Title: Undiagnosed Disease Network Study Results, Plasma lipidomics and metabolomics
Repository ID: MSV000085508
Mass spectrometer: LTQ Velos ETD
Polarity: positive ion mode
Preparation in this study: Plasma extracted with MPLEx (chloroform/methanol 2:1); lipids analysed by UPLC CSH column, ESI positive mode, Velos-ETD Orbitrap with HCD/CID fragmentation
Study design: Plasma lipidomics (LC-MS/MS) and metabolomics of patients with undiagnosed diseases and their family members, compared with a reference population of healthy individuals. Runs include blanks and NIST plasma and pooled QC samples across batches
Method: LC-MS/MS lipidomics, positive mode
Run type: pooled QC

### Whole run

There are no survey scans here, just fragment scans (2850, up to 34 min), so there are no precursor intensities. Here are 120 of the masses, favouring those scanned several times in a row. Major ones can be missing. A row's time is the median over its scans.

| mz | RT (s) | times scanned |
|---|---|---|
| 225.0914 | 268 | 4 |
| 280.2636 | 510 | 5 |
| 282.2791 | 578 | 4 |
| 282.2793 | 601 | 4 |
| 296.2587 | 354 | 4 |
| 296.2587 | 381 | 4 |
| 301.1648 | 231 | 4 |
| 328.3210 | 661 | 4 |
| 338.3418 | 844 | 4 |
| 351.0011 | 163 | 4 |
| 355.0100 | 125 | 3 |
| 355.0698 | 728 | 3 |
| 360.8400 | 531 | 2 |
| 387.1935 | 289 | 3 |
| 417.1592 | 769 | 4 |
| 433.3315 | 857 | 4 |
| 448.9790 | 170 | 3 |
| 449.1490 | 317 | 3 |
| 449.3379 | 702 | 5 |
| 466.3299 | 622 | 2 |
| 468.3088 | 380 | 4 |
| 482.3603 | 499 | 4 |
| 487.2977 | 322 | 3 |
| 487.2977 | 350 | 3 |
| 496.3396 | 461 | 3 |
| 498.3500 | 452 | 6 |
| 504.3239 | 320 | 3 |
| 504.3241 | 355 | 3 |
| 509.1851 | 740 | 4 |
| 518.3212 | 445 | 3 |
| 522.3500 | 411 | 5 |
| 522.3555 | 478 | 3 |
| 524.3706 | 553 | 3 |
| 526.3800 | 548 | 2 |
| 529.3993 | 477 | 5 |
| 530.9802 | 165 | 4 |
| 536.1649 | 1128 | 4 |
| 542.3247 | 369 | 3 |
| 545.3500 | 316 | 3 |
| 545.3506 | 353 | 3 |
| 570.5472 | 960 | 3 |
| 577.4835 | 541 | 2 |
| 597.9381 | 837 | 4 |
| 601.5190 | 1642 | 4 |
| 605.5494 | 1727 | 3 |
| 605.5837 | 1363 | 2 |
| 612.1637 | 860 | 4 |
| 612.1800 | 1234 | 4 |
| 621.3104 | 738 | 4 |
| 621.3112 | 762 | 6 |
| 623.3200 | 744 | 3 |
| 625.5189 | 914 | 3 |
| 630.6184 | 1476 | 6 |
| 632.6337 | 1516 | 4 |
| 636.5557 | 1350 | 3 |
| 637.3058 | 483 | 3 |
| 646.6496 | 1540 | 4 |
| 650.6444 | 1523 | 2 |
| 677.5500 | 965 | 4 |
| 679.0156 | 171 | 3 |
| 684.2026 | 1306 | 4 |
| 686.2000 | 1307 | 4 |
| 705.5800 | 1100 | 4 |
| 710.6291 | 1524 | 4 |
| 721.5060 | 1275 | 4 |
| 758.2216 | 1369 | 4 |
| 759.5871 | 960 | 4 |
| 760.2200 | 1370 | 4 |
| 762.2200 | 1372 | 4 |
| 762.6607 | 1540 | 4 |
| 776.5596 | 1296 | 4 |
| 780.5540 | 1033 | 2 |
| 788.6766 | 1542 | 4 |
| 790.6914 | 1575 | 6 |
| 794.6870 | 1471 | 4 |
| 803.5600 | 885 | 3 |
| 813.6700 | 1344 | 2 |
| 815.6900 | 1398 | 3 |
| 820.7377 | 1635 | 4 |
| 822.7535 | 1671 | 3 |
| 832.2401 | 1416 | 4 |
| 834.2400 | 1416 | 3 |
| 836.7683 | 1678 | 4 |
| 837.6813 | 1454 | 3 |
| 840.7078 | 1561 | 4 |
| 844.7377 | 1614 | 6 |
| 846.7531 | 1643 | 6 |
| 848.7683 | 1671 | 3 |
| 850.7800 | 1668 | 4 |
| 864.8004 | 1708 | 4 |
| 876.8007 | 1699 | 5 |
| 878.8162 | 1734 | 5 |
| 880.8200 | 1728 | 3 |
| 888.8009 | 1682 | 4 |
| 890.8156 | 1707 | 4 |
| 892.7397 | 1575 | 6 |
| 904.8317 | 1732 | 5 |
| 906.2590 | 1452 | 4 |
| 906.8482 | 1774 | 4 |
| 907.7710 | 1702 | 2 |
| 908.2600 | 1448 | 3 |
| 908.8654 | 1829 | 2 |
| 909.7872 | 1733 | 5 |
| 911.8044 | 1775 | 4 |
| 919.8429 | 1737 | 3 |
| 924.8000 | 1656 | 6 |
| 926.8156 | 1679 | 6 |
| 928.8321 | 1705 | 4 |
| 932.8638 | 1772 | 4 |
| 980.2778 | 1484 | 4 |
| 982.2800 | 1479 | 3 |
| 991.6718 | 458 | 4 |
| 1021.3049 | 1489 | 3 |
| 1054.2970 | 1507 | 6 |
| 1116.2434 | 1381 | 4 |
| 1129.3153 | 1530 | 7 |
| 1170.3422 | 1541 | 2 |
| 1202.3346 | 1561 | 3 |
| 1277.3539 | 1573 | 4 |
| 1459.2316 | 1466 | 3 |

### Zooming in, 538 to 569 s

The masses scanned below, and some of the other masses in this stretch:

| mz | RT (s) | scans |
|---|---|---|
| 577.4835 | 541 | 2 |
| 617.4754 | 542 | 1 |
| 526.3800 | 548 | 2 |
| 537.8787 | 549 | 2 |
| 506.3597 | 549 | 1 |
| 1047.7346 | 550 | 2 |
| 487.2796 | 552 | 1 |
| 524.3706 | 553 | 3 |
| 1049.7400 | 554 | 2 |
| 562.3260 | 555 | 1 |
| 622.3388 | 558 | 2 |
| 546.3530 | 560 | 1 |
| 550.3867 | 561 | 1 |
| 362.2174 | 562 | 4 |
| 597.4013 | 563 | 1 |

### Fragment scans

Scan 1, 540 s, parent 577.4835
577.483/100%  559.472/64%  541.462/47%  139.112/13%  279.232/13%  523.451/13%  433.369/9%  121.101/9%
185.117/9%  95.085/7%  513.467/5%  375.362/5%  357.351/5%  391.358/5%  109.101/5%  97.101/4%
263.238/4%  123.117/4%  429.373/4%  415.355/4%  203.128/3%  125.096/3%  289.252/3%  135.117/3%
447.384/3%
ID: Composition C36H65O5+; not identified further.
Assigned peaks: 577.483 precursor; 559.472 C36H63O4+; 541.462 C36H61O3+; 523.451 C36H59O2+; 513.467 C35H61O2+; 447.384 C29H51O3+; 433.369 C28H49O3+; 429.373 C29H49O2+; 391.358 C26H47O2+; 375.362 C26H47O+; 357.351 C26H45+; 289.252 C20H33O+; 279.232 C18H31O2+; 263.238 C18H31O+; 203.128 C10H19O4+; 185.117 C10H17O3+; 139.112 C9H15O+; 135.117 C10H15+; 125.096 C8H13O+; 123.117 C9H15+; 121.101 C9H13+; 109.101 C8H13+; 97.101 C7H13+; 95.085 C7H11+

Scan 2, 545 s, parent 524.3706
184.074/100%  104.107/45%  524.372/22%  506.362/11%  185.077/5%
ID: Lipid: LPC 18:0 (C26H54NO7P, [M+H]+).
Assigned peaks: 524.372 precursor; 506.362 C26H53NO6P+; 184.074 C5H15NO4P+; 104.107 C5H14NO+

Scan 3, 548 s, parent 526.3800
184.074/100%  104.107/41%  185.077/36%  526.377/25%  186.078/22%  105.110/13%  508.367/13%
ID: Tentative composition C26H55NO7P+. The selected precursor is its M+2 isotope peak.

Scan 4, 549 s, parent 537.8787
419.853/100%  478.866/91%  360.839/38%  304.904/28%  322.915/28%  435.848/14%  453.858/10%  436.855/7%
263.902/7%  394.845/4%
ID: Reads as inorganic or metal-containing ion.

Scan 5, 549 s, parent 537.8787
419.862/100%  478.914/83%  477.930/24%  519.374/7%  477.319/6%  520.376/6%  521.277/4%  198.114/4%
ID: Reads as inorganic or metal-containing ion. This scan alone may not settle the call.

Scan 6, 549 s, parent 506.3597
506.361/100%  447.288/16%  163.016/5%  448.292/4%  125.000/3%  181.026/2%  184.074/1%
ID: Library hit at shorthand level: LPC O-18:2 | C26H52NO6P | [M+H]+.
Assigned peaks: 506.361 precursor; 447.288 C23H44O6P+; 184.074 C5H15NO4P+; 181.026 C5H10O5P+; 163.016 C5H8O4P+; 125.000 C2H6O4P+

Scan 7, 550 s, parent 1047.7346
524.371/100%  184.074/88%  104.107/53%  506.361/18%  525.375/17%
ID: Appears at about the same time as scan 2, and together they fit one molecule, C26H54NO7P, as [M+H]+ there and [2M+H]+ here. The ion is then C52H109N2O14P2+.
Assigned peaks: 184.074 C5H15NO4P+; 104.107 C5H14NO+

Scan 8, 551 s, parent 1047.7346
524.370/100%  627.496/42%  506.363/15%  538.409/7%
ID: Elutes with scan 2, and together they fit one molecule, C26H54NO7P, as [M+H]+ there and [2M+H]+ here. That would make the ion C52H109N2O14P2+.

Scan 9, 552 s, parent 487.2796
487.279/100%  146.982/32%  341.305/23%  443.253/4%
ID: C23H45NaO7P+; most likely C23H45O7P as [M+Na]+. No structure assigned.
Possible structures for C23H45O7P [M+Na]+ (probability): CCCCCCCCCCCCCCCCCC(=O)OCC(O)COP1(=O)OCCO1 (in silico): 0.19; other: 0.81
Assigned peaks: 487.279 precursor; 443.253 C21H41NaO6P+; 341.305 C21H41O3+; 146.982 C2H5NaO4P+

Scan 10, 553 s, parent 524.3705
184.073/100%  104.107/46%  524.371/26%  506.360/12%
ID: Lipid: LPC 18:0 (C26H54NO7P, [M+H]+).
Assigned peaks: 524.371 precursor; 506.360 C26H53NO6P+; 184.073 C5H15NO4P+; 104.107 C5H14NO+

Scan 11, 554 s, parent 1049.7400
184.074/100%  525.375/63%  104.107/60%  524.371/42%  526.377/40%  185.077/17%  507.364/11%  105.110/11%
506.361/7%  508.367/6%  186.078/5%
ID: Composition C52H109N2O14P2+; not identified further. The selected precursor is its M+2 isotope peak.

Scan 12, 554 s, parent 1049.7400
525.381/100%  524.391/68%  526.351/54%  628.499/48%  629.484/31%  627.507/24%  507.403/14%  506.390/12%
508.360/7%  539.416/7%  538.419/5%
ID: Composition C52H109N2O14P2+; not identified further. The selected precursor is its M+2 isotope peak.

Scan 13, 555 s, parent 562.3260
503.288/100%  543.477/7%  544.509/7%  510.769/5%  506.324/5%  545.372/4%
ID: Appears at about the same time as scan 2, and together they fit one molecule, C26H54NO7P, as [M+H]+ there and [M+K]+ here. Tentatively the lipid LPC 18:0 (C26H54NO7P, [M+K]+). This scan alone may not settle the call.
Assigned peaks: 503.288 C24H49KO6P+

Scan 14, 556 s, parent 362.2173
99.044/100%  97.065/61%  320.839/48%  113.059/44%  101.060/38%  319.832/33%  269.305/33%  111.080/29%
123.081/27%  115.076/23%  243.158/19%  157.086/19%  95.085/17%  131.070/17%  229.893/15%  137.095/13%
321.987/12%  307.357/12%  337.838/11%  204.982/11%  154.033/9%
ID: C17H32NO7+; most likely C17H28O7 as [M+NH4]+. No structure assigned. This scan alone may not settle the call.
Assigned peaks: 243.158 C13H23O4+; 157.086 C8H13O3+; 131.070 C6H11O3+; 123.081 C8H11O+; 115.076 C6H11O2+; 113.059 C6H9O2+; 111.080 C7H11O+; 101.060 C5H9O2+; 99.044 C5H7O2+; 97.065 C6H9O+; 95.085 C7H11+

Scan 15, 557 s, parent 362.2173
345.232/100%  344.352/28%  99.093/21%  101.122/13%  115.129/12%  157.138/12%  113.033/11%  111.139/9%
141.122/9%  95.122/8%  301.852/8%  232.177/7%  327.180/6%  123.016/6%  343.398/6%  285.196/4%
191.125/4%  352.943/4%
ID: Composition C17H32NO7+; not identified further. This scan alone may not settle the call.

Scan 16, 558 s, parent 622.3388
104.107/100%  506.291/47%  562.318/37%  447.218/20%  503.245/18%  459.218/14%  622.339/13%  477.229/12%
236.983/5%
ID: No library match. No formula scored well. Neutral losses: C2H4O2 to 562.318. Fragments with one fitting formula: 104.107 C5H14NO+. Possible markers: 104.107 (choline).

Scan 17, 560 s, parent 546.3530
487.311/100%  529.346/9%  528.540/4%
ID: Composition C26H54NNaO7P+; not identified further. This scan alone may not settle the call. Much of the strong signal is not assigned to this ion.

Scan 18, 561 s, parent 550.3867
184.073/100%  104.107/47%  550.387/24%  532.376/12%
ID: Fragments are those of a lysophosphatidylcholine. Mass fits LPC 20:1, C28H56NO7P, as [M+H]+.
Assigned peaks: 550.387 precursor; 532.376 C28H55NO6P+; 184.073 C5H15NO4P+; 104.107 C5H14NO+

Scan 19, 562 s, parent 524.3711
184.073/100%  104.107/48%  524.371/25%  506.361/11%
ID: LPC 18:0, C26H54NO7P, [M+H]+; lysophosphatidylcholine by its class-specific fragments.
Assigned peaks: 524.371 precursor; 506.361 C26H53NO6P+; 184.073 C5H15NO4P+; 104.107 C5H14NO+

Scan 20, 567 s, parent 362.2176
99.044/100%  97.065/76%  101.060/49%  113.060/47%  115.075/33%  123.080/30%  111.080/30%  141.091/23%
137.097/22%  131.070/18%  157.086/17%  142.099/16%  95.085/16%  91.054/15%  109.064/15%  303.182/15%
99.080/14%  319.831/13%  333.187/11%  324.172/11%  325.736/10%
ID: C17H32NO7+; most likely C17H28O7 as [M+NH4]+. No structure assigned.
Assigned peaks: 157.086 C8H13O3+; 141.091 C8H13O2+; 137.097 C9H13O+; 131.070 C6H11O3+; 123.080 C8H11O+; 115.075 C6H11O2+; 113.060 C6H9O2+; 111.080 C7H11O+; 109.064 C7H9O+; 101.060 C5H9O2+; 99.080 C6H11O+; 99.044 C5H7O2+; 97.065 C6H9O+; 95.085 C7H11+; 91.054 C7H7+

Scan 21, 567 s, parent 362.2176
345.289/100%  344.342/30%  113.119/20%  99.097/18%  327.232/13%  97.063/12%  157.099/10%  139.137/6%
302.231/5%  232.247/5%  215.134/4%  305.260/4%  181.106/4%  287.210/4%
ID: Composition C17H32NO7+; not identified further. This scan alone may not settle the call.

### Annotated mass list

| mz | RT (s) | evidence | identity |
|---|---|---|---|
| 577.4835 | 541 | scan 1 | C36H65O5+ |
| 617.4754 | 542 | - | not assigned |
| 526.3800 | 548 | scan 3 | perhaps an isotope peak of C26H55NO7P+ |
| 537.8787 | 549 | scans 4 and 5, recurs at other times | probably an inorganic or metal-containing ion (perhaps background, or a peak's tail) |
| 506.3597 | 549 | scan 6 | putatively LPC O-18:2, C26H52NO6P [M+H]+ |
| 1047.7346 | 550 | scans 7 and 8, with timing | probably [2M+H]+ of the molecule that gives 524.3706 (LPC 18:0) |
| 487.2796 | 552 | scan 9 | probably C23H45O7P [M+Na]+ |
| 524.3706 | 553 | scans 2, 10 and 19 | LPC 18:0, C26H54NO7P [M+H]+ |
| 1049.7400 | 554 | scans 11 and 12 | perhaps an isotope peak of C52H109N2O14P2+ |
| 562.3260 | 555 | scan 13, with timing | probably [M+K]+ of the molecule that gives 524.3706 (LPC 18:0) |
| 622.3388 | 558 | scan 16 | not assigned |
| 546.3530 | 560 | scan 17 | probably C26H54NNaO7P+ (the spectrum may be mixed) |
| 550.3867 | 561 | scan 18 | LPC 20:1, C28H56NO7P [M+H]+ |
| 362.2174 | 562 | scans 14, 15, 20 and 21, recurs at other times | probably C17H28O7 [M+NH4]+ (perhaps background, or a peak's tail) |
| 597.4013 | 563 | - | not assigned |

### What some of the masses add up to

- At 553 s, 3 masses probably come from one molecule, LPC 18:0 (C26H54NO7P): 524.3706 [M+H]+, 562.3260 [M+K]+ and 1047.7346 [2M+H]+.